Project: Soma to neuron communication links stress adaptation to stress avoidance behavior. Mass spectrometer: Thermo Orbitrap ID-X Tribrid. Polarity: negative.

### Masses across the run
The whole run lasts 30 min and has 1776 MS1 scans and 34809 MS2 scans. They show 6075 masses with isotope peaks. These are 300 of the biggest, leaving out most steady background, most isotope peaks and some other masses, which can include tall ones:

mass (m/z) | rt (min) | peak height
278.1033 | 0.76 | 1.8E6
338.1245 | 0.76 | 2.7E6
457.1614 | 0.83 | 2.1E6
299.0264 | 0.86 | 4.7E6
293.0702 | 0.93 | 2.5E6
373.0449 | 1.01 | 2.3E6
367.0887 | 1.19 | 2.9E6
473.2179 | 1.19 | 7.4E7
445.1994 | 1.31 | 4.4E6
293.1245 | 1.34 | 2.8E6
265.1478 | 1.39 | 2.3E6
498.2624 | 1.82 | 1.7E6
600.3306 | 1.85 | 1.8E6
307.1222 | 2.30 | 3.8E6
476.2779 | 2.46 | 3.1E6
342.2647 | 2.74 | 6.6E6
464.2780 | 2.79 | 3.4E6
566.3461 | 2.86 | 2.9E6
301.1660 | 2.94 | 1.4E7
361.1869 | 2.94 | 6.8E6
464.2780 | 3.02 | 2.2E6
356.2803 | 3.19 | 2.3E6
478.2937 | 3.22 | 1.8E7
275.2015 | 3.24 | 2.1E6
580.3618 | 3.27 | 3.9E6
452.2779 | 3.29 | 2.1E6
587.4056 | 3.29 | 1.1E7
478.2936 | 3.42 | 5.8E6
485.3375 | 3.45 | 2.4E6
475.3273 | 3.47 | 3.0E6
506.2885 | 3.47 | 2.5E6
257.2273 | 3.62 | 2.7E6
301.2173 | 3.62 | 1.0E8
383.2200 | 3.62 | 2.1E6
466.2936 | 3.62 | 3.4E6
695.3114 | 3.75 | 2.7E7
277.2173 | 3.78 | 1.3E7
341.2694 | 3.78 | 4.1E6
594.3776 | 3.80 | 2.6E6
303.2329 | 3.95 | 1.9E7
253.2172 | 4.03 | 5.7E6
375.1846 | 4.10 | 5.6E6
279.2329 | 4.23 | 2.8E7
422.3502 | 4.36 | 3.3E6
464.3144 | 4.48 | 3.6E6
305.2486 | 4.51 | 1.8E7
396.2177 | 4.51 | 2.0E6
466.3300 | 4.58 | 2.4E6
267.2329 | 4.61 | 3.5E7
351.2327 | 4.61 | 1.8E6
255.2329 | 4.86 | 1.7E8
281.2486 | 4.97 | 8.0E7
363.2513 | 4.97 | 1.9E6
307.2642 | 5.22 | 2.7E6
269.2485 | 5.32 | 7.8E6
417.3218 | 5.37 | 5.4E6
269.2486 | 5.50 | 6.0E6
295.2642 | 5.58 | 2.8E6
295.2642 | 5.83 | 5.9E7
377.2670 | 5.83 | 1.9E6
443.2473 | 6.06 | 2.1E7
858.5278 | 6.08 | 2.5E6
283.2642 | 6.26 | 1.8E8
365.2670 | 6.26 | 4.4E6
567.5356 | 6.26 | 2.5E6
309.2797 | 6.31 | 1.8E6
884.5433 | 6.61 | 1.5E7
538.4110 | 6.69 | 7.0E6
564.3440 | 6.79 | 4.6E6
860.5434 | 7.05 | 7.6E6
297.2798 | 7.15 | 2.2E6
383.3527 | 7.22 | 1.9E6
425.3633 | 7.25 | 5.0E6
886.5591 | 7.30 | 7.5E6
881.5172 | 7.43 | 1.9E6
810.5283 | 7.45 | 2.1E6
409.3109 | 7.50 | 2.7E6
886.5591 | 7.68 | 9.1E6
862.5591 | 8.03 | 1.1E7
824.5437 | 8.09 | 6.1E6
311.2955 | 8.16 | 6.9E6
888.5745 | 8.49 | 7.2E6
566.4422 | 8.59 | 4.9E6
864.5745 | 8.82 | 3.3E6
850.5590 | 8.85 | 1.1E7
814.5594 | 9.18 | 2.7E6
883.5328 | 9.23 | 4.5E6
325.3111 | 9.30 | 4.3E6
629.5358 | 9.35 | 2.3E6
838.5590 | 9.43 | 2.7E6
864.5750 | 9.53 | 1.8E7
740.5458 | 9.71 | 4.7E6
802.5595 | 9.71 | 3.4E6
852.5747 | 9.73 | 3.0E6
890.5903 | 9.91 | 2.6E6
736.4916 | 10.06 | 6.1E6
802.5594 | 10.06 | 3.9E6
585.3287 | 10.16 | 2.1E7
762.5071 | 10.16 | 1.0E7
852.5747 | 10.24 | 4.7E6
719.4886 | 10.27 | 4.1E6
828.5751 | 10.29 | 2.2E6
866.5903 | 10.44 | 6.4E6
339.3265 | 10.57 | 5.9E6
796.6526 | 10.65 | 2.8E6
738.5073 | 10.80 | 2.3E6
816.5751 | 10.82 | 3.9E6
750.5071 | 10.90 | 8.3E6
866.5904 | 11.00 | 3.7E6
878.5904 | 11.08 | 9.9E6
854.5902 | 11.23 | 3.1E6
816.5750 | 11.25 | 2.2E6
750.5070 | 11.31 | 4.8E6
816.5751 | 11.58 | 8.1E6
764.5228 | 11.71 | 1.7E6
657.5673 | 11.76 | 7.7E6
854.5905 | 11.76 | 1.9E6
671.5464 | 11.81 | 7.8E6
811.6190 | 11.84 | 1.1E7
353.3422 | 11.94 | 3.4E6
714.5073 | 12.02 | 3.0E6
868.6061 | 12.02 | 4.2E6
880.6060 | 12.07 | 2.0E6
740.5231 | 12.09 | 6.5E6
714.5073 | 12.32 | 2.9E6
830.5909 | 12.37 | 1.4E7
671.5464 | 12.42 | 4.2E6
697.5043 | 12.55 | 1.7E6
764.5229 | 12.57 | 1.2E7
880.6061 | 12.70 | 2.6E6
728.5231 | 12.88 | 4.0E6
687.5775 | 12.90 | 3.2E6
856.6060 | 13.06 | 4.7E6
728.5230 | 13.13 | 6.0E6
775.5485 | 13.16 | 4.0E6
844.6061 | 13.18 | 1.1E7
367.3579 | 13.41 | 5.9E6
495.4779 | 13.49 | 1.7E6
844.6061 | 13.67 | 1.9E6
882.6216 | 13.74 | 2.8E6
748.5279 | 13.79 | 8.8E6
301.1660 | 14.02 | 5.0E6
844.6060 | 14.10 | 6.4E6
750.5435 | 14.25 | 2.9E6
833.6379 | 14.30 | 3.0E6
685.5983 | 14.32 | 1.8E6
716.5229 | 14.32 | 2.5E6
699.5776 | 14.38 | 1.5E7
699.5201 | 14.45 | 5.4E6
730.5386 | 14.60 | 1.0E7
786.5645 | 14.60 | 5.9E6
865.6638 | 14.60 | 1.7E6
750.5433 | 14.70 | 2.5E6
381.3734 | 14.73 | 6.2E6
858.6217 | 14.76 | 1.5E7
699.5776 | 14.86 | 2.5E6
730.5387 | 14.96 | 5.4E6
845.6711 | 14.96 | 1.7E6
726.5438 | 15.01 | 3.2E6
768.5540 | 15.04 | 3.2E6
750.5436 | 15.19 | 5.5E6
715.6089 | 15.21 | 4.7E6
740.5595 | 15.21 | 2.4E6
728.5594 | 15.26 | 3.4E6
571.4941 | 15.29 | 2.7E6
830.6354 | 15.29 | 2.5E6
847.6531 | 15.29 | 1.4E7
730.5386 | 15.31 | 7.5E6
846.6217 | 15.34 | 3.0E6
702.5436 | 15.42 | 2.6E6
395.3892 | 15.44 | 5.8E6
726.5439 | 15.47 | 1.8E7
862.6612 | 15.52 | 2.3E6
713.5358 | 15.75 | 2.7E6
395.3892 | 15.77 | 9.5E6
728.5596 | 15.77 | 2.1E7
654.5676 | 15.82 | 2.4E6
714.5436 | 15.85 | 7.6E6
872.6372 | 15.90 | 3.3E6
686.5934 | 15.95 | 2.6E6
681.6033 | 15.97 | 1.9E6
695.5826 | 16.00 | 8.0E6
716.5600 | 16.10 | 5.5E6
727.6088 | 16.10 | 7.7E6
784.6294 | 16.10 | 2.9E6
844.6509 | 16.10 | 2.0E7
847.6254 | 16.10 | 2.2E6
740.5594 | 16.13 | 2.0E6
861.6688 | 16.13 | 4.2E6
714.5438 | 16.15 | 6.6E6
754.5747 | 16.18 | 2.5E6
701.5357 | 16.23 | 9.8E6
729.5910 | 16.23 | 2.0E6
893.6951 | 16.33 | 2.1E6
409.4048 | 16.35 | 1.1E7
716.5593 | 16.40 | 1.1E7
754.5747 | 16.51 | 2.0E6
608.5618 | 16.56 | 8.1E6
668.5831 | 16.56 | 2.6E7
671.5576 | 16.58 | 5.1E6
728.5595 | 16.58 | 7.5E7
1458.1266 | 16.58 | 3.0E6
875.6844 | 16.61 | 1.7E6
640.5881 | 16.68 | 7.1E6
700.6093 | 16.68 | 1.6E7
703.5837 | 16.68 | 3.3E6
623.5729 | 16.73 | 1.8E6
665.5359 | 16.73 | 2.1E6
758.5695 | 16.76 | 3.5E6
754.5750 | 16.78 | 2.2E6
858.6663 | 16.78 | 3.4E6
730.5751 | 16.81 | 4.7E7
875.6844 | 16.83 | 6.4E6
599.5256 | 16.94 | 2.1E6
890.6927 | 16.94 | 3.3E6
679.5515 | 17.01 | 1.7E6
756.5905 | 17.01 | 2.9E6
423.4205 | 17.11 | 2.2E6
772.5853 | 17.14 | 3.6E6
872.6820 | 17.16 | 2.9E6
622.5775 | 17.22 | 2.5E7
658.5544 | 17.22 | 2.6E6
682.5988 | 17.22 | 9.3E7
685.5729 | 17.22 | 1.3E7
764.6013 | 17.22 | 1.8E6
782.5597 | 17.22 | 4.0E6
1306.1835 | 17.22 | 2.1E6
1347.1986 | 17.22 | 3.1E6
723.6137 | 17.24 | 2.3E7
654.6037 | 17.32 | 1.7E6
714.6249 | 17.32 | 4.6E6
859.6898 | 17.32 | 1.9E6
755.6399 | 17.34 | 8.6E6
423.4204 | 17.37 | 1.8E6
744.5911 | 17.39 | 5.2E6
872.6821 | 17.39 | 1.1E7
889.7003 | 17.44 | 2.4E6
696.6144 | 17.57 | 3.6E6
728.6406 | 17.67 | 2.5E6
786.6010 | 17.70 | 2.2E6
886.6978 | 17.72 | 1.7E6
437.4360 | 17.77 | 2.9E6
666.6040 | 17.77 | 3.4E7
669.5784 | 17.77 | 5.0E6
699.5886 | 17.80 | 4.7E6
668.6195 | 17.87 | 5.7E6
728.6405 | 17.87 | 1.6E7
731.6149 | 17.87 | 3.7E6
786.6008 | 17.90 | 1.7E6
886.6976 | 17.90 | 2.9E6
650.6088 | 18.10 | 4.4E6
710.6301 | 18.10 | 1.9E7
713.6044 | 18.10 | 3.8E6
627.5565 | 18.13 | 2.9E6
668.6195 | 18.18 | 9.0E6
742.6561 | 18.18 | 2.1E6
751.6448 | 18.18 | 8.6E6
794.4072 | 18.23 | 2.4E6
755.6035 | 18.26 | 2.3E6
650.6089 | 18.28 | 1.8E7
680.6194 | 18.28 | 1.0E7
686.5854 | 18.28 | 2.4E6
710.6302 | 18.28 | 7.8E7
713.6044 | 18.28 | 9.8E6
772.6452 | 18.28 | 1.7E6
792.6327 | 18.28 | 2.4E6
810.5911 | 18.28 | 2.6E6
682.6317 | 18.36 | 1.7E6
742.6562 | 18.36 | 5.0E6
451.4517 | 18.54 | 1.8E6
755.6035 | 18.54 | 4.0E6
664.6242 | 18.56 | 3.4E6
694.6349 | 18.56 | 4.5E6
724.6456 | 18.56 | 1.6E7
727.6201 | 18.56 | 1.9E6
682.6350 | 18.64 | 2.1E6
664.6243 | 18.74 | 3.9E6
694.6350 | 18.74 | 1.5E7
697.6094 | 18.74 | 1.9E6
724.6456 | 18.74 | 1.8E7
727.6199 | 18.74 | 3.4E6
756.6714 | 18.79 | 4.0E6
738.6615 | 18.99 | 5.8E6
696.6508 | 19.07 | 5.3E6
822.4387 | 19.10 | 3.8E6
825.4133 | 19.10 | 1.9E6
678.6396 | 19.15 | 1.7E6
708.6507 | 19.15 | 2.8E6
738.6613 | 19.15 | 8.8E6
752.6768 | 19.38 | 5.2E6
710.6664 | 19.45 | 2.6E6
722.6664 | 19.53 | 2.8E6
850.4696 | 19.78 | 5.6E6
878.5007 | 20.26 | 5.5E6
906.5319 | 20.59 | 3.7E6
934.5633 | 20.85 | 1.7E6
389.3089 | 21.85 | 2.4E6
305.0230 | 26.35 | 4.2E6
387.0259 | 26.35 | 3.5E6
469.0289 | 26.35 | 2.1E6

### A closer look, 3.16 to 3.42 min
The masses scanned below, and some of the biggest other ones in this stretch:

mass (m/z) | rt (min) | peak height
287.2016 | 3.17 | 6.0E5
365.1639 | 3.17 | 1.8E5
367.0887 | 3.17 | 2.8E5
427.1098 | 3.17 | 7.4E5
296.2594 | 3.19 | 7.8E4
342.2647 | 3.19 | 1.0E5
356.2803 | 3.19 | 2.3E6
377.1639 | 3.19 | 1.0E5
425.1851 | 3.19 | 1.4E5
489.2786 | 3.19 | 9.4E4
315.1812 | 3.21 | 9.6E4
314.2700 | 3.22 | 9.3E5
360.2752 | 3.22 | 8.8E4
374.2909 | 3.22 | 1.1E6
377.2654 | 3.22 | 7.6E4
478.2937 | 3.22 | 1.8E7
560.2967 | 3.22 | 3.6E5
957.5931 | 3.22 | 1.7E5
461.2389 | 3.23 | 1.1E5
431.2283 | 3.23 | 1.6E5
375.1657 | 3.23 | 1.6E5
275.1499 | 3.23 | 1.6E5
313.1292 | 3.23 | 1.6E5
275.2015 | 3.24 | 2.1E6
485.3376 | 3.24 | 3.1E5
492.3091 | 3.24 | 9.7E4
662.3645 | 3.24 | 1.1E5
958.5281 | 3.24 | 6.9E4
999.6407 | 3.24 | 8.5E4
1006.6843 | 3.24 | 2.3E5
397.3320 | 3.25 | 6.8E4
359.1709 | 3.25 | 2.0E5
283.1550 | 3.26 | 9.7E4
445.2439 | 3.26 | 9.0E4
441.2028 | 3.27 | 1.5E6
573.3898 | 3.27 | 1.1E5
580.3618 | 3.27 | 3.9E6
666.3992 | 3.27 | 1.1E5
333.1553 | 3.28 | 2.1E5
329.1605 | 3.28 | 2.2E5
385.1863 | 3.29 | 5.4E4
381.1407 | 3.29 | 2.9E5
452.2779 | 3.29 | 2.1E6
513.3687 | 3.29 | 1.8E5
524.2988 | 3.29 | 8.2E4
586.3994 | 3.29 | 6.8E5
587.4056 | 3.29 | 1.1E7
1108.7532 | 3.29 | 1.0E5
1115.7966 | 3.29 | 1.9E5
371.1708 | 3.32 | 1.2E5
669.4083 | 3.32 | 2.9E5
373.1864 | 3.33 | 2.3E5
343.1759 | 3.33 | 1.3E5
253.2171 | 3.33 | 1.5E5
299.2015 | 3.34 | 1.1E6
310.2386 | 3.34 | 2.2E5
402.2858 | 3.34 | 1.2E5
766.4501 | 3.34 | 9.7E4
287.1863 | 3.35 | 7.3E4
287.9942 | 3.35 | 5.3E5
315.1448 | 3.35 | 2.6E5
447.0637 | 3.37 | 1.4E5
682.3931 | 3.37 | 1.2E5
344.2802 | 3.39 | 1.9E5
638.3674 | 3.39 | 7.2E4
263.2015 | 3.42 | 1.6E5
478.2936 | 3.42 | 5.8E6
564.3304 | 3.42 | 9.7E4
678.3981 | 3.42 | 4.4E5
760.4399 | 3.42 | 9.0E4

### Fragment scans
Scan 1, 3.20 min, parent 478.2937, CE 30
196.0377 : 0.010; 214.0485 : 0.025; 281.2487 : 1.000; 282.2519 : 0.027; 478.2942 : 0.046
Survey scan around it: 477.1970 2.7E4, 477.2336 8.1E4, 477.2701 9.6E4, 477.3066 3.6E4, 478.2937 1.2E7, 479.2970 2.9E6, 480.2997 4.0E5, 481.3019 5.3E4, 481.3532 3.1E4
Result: Composition C23H45NO7P-; not identified further. Possibly formed in the source. (p = 1.00).
Peak formulas, by exact mass:
  478.2942 C23H45NO7P- (precursor)
  281.2487 C18H33O2- (loss of C5H12NO5P)

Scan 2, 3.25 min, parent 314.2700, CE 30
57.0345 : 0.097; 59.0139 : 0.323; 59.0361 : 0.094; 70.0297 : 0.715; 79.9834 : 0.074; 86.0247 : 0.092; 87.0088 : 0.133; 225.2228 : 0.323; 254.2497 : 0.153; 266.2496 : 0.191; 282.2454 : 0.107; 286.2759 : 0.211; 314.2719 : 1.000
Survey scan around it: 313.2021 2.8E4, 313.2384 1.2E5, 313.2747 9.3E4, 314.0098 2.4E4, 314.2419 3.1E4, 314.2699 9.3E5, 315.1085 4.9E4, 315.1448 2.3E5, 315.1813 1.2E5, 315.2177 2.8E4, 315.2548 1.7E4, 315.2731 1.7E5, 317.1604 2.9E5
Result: Composition C18H36NO3-; not identified further. (p = 0.99).
Peak formulas, by exact mass:
  314.2719 C18H36NO3- (precursor)
  286.2759 C17H36NO2- (loss of CO)
  266.2496 C17H32NO- (loss of CH4O2)
  254.2497 C16H32NO- (loss of C2H4O2)
  225.2228 C15H29O- (loss of C3H7NO2)
  87.0088 C3H3O3-
  86.0247 C3H4NO2-
  70.0297 C3H4NO-
  59.0139 C2H3O2-
  57.0345 C3H5O-

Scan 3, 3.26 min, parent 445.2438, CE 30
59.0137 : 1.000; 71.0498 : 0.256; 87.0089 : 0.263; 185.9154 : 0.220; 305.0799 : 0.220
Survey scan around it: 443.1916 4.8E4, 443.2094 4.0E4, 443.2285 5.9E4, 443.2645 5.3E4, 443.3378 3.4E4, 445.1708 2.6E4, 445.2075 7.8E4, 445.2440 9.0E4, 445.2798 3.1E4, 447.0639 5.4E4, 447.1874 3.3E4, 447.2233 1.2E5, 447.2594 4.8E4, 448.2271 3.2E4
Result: Ion formula probably C22H37O9-. (p = 0.71) The spectrum may be mixed.
Peak formulas, by exact mass:
  87.0089 C3H3O3-
  71.0498 C4H7O-
  59.0137 C2H3O2-

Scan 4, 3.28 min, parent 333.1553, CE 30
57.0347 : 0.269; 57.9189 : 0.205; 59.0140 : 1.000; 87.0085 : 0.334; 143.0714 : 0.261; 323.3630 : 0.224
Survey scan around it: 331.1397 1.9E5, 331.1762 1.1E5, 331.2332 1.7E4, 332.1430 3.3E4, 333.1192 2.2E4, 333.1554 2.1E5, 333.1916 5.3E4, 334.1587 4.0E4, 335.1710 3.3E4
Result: Composition C15H25O8-; not identified further. This scan alone may not settle the call. (p = 0.96).
Peak formulas, by exact mass:
  143.0714 C7H11O3- (loss of C8H14O5)
  87.0085 C3H3O3-
  59.0140 C2H3O2-
  57.0347 C3H5O-

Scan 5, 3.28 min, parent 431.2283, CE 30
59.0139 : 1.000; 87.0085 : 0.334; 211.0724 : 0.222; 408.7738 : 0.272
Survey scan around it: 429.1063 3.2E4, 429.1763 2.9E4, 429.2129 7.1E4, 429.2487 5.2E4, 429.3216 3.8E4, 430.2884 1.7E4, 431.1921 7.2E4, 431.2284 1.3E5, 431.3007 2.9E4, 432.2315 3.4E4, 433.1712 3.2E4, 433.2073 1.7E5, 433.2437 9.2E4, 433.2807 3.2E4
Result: Ion formula probably C21H35O9-. (p = 0.53).
Peak formulas, by exact mass:
  87.0085 C3H3O3-
  59.0139 C2H3O2-

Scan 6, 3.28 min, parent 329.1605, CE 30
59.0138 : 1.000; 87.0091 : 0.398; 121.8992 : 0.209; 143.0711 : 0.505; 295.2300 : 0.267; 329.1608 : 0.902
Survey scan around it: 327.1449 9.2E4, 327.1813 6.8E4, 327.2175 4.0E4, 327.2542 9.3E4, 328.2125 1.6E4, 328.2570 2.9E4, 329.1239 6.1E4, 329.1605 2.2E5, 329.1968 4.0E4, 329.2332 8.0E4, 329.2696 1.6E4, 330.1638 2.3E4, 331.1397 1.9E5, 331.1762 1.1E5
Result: Ion formula probably C16H25O7-. This scan alone may not settle the call. (p = 0.83).
Peak formulas, by exact mass:
  329.1608 C16H25O7- (precursor)
  143.0711 C7H11O3- (loss of C9H14O4)
  87.0091 C3H3O3-
  59.0138 C2H3O2-

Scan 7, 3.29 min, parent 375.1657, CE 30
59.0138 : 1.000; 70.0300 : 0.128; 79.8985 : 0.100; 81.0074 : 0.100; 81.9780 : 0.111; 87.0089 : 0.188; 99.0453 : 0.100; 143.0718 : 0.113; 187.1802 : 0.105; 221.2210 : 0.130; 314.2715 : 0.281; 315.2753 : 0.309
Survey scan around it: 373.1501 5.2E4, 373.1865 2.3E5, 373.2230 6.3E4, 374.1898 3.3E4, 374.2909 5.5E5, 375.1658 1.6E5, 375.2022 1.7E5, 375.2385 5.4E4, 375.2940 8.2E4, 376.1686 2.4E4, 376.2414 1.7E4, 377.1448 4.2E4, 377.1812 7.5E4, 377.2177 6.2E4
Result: Composition C17H27O9-; not identified further. This scan alone may not settle the call. (p = 0.92) The spectrum may be mixed.
Peak formulas, by exact mass:
  143.0718 C7H11O3-
  99.0453 C5H7O2-
  87.0089 C3H3O3-
  59.0138 C2H3O2-

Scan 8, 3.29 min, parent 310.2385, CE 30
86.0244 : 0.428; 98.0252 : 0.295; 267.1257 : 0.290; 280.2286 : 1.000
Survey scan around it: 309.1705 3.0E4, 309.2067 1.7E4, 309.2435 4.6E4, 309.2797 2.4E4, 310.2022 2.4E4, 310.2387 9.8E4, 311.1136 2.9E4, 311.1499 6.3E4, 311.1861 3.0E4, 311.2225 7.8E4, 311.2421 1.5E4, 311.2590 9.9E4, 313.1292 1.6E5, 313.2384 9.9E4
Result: Likely formula C18H33NO3 ([M-H]-, ion C18H32NO3-). (p = 0.94).
Peak formulas, by exact mass:
  280.2286 C17H30NO2- (loss of CH2O)
  98.0252 C4H4NO2-
  86.0244 C3H4NO2-
Ranked candidates for C18H33NO3 [M-H]-:
  CCCCCCCCCCCCC=CC1OC(=O)NC1CO (in silico), p=0.08
  C14-homoserine lactone, CCCCCCCCCCCCCC(=O)NC1CCOC1=O, p=0.04
  none of these, p=0.88

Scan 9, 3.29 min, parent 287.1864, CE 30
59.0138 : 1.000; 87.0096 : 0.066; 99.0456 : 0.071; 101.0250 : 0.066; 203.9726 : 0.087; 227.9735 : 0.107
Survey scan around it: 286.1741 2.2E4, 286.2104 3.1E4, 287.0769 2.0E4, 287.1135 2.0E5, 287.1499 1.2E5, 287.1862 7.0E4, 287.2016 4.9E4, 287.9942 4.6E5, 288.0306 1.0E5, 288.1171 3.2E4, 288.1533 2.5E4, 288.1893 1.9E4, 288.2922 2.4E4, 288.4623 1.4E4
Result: Ion formula probably C15H27O5-. This scan alone may not settle the call. (p = 0.79) The spectrum may be mixed.
Peak formulas, by exact mass:
  101.0250 C4H5O3- (loss of C11H22O2)
  99.0456 C5H7O2- (loss of C10H20O3)
  87.0096 C3H3O3-
  59.0138 C2H3O2-

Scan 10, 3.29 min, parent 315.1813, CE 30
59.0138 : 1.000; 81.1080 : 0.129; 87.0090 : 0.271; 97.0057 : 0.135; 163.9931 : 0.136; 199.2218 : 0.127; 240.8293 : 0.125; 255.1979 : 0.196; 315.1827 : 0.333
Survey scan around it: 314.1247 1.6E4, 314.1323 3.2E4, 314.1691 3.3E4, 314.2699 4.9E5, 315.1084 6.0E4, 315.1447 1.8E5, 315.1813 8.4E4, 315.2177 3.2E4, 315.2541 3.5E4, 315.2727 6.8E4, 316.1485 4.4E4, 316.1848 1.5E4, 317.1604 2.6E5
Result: Composition C16H27O6-; not identified further. This scan alone may not settle the call. (p = 0.97) The spectrum may be mixed.
Peak formulas, by exact mass:
  315.1827 C16H27O6- (precursor)
  87.0090 C3H3O3-
  59.0138 C2H3O2-

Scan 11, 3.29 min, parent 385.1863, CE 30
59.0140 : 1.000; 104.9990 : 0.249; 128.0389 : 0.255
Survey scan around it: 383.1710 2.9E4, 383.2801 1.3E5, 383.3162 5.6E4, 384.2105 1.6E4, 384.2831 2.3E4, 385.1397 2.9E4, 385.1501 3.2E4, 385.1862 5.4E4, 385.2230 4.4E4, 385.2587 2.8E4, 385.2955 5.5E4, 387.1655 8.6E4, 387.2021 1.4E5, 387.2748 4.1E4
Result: Ion formula probably C19H29O8-. (p = 0.85) The spectrum may be mixed.
Peak formulas, by exact mass:
  59.0140 C2H3O2-

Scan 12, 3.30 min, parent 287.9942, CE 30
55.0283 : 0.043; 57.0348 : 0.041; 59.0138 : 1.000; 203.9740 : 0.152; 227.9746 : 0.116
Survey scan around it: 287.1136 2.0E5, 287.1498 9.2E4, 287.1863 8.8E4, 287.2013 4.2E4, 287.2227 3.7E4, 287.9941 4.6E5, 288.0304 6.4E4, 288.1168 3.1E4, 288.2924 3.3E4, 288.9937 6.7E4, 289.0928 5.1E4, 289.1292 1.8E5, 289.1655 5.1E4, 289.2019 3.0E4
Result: Precursor loses C2H4O2 to 227.9746. Formula candidates: C10H8Cl2N3O3- 0.30.

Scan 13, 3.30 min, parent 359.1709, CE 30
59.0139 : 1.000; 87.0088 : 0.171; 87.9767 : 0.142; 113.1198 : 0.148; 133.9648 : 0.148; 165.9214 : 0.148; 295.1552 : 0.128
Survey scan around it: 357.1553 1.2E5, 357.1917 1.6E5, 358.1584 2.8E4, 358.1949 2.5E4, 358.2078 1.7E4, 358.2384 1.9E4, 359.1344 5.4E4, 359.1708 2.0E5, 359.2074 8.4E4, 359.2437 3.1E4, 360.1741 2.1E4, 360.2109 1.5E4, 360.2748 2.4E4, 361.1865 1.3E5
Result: Composition C17H27O8-; not identified further. This scan alone may not settle the call. (p = 0.96).
Peak formulas, by exact mass:
  295.1552 C16H23O5- (loss of CH2O2 + H2O)
  87.0088 C3H3O3-
  59.0139 C2H3O2-

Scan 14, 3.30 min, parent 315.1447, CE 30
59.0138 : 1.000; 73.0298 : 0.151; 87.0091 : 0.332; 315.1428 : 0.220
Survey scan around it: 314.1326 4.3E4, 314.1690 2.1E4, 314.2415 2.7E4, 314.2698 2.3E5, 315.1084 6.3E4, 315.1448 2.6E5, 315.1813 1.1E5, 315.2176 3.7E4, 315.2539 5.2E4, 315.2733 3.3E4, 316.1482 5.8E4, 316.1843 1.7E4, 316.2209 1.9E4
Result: Ion formula probably C15H23O7-. (p = 0.86) The spectrum may be mixed.
Peak formulas, by exact mass:
  315.1428 C15H23O7- (precursor)
  87.0091 C3H3O3-
  73.0298 C3H5O2-
  59.0138 C2H3O2-

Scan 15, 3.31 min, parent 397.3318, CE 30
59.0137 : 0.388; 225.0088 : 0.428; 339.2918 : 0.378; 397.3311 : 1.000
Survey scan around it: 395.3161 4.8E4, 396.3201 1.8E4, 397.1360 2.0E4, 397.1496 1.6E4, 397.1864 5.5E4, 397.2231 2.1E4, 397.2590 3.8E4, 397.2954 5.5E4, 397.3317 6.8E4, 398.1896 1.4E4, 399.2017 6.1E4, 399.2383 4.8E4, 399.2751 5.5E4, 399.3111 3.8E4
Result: Likely formula C24H46O4 ([M-H]-, ion C24H45O4-). The spectrum may be mixed.

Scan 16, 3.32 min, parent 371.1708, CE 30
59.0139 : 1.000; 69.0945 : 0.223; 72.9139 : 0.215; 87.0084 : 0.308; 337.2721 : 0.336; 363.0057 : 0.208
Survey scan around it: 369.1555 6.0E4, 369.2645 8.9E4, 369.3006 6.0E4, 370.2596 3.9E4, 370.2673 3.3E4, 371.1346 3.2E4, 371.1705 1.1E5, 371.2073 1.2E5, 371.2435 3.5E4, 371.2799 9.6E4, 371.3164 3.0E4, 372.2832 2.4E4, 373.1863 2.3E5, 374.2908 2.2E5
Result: Ion formula probably C18H27O8-. This scan alone may not settle the call. (p = 0.80) The spectrum may be mixed.
Peak formulas, by exact mass:
  87.0084 C3H3O3-
  59.0139 C2H3O2-

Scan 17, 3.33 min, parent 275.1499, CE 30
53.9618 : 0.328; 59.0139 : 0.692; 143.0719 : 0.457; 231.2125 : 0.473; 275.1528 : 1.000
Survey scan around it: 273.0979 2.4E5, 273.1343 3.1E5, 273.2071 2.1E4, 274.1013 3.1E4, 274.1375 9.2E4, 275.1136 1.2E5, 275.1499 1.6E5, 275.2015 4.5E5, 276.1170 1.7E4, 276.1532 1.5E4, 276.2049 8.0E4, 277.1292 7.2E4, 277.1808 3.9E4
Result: Ion formula probably C13H23O6-. (p = 0.75) The spectrum may be mixed.
Peak formulas, by exact mass:
  275.1528 C13H23O6- (precursor)
  143.0719 C7H11O3- (loss of C6H12O3)
  59.0139 C2H3O2-

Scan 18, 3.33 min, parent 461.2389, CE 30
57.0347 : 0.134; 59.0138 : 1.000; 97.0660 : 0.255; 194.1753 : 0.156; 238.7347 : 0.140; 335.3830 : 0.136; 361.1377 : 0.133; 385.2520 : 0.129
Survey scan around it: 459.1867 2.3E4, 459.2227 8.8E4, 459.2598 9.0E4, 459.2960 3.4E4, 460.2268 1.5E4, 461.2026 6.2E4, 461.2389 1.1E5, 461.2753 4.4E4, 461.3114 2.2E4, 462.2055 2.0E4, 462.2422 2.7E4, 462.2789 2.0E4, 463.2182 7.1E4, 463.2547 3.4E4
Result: Ion formula probably C22H37O10-. (p = 0.62) The spectrum may be mixed.
Peak formulas, by exact mass:
  97.0660 C6H9O-
  59.0138 C2H3O2-
  57.0347 C3H5O-

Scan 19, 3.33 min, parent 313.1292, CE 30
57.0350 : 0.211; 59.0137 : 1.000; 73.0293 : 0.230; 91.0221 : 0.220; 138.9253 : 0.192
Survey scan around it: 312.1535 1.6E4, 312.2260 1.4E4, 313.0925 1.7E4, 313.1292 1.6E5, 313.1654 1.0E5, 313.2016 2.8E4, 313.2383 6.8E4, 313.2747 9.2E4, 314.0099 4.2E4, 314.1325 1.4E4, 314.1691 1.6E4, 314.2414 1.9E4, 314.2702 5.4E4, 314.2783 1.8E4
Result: Composition C15H21O7-; not identified further. This scan alone may not settle the call. (p = 0.94) The spectrum may be mixed.
Peak formulas, by exact mass:
  73.0293 C3H5O2-
  59.0137 C2H3O2-
  57.0350 C3H5O-

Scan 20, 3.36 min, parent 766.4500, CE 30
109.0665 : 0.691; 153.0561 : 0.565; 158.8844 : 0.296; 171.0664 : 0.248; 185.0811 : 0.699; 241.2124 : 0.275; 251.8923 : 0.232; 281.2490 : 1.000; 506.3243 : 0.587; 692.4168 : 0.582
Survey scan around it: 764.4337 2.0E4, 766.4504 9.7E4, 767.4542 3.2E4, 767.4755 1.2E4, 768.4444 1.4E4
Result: Unassigned.

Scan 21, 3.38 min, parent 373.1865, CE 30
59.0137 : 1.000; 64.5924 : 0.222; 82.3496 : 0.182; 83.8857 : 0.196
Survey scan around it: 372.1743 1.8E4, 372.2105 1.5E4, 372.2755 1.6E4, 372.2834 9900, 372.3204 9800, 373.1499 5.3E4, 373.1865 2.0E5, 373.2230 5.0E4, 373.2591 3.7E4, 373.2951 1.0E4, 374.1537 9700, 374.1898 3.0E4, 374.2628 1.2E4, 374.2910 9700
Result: Composition C18H29O8-; not identified further. This scan alone may not settle the call. (p = 0.96).
Peak formulas, by exact mass:
  59.0137 C2H3O2-

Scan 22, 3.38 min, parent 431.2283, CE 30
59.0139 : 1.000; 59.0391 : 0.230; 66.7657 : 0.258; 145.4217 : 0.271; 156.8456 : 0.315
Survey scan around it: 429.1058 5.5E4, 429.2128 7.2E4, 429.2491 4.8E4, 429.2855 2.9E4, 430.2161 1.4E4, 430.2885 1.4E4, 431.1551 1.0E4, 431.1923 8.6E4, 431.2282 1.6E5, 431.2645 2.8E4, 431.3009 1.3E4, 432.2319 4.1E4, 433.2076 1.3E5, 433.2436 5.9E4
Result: Composition C21H35O9-; not identified further. This scan alone may not settle the call. Some main peaks are unassigned, so the spectrum may be mixed.

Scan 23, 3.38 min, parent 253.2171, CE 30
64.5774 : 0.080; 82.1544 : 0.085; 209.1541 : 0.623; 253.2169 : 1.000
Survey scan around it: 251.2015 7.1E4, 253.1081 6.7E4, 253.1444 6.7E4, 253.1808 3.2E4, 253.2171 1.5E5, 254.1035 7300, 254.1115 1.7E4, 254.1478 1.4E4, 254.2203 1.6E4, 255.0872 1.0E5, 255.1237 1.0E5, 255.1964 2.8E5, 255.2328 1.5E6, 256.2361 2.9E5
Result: Composition C16H29O2-; not identified further. This scan alone may not settle the call. (p = 0.98) The spectrum may be mixed.
Peak formulas, by exact mass:
  253.2169 C16H29O2- (precursor)
  209.1541 C13H21O2- (loss of C3H8)

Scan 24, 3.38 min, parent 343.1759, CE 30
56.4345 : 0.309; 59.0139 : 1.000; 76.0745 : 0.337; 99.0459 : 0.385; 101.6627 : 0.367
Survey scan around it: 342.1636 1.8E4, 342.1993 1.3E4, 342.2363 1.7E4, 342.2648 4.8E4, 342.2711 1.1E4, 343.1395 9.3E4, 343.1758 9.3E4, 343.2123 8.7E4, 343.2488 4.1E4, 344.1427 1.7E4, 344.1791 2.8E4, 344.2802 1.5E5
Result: Composition C17H27O7-; not identified further. (p = 0.95) The spectrum may be mixed.
Peak formulas, by exact mass:
  99.0459 C5H7O2-
  59.0139 C2H3O2-

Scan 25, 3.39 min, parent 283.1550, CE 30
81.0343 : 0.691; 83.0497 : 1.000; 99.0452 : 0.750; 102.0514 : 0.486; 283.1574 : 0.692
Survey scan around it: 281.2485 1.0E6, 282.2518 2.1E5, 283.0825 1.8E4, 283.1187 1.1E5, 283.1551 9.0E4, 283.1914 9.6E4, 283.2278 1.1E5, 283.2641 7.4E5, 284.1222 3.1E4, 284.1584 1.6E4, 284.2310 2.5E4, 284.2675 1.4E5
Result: Likely formula C15H24O5 ([M-H]-, ion C15H23O5-). (p = 0.75) The spectrum may be mixed.
Peak formulas, by exact mass:
  283.1574 C15H23O5- (precursor)
  99.0452 C5H7O2- (loss of C10H16O3)
  83.0497 C5H7O-
  81.0343 C5H5O-

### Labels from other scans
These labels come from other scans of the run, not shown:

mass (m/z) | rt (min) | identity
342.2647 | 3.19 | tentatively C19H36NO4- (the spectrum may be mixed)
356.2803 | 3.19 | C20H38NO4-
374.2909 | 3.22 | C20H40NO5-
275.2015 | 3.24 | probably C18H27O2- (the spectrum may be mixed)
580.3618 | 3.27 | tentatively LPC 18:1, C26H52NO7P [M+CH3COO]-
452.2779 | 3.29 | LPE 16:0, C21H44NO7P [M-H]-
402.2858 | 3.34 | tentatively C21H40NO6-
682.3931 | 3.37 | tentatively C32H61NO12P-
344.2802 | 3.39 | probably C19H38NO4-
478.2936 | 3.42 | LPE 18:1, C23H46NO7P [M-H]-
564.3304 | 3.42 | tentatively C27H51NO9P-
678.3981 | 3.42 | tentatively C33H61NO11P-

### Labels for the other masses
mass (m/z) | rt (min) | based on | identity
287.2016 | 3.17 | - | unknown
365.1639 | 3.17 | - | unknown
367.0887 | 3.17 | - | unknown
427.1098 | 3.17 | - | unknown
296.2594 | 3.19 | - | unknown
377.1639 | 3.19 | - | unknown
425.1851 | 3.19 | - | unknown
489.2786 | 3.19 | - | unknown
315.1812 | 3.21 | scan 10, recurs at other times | probably C16H27O6- (the spectrum may be mixed) (perhaps background, or a peak's tail)
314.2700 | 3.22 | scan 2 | C18H36NO3-, which with 360.2752 and 377.2654 fits [M-H]- of C18H37NO3
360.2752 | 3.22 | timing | probably [M+HCOO]- of the molecule that gives 314.2700 (C18H37NO3)
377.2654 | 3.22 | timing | probably [M+NO3]- of the molecule that gives 314.2700 (C18H37NO3)
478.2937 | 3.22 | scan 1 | C23H45NO7P-, which with 560.2967 and 957.5931 fits [M-H]- of C23H46NO7P
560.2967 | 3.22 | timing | probably [M-H+CH3COONa]- of the molecule that gives 478.2937 (C23H46NO7P)
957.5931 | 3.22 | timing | probably [2M-H]- of the molecule that gives 478.2937 (C23H46NO7P)
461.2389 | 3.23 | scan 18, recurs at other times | tentatively C22H37O10- (the spectrum may be mixed) (perhaps background, or a peak's tail)
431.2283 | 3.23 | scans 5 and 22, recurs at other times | tentatively C21H35O9- (perhaps background, or a peak's tail)
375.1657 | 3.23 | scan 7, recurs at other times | probably C17H27O9- (the spectrum may be mixed) (perhaps background, or a peak's tail)
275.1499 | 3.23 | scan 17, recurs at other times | tentatively C13H23O6- (the spectrum may be mixed) (perhaps background, or a peak's tail)
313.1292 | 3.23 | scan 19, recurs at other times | probably C15H21O7- (the spectrum may be mixed) (perhaps background, or a peak's tail)
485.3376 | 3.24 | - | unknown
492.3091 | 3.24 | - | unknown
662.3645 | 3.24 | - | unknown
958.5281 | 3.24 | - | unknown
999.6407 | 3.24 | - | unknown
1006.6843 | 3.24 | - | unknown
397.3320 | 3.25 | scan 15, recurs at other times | probably C24H46O4 [M-H]- (the spectrum may be mixed) (perhaps background, or a peak's tail)
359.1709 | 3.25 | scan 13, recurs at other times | probably C17H27O8- (perhaps background, or a peak's tail)
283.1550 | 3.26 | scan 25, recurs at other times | probably C15H24O5 [M-H]- (the spectrum may be mixed) (perhaps background, or a peak's tail)
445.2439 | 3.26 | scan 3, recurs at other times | tentatively C22H37O9- (the spectrum may be mixed) (perhaps background, or a peak's tail)
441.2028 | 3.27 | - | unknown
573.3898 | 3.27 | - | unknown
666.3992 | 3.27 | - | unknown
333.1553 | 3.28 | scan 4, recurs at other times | probably C15H25O8- (perhaps background, or a peak's tail)
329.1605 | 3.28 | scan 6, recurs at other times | tentatively C16H25O7- (perhaps background, or a peak's tail)
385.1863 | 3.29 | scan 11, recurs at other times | tentatively C19H29O8- (the spectrum may be mixed) (perhaps background, or a peak's tail)
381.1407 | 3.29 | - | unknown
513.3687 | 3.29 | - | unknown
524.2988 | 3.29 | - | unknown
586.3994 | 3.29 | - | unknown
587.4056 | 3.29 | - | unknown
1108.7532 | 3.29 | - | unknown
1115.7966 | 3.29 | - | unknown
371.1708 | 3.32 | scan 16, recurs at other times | tentatively C18H27O8- (the spectrum may be mixed) (perhaps background, or a peak's tail)
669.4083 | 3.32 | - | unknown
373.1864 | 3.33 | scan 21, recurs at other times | probably C18H29O8- (perhaps background, or a peak's tail)
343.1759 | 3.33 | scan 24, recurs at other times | C17H27O7- (the spectrum may be mixed) (perhaps background, or a peak's tail)
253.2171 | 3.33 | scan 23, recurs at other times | probably C16H29O2- (the spectrum may be mixed) (perhaps background, or a peak's tail)
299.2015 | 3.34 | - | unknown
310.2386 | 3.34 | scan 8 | probably C18H33NO3 [M-H]-
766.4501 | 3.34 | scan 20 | unknown
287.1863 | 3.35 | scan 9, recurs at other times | tentatively C15H27O5- (the spectrum may be mixed) (perhaps background, or a peak's tail)
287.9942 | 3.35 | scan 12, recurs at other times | unknown (perhaps background, or a peak's tail)
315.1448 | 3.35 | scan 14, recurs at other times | tentatively C15H23O7- (the spectrum may be mixed) (perhaps background, or a peak's tail)
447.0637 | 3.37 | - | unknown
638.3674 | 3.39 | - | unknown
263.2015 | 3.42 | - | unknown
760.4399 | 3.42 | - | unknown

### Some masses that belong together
- At 3.22 min, 3 masses probably come from one molecule, C23H46NO7P: 478.2937 [M-H]-, 560.2967 [M-H+CH3COONa]- and 957.5931 [2M-H]-.
- At 3.22 min, 3 masses probably come from one molecule, C18H37NO3: 314.2700 [M-H]-, 360.2752 [M+HCOO]- and 377.2654 [M+NO3]-.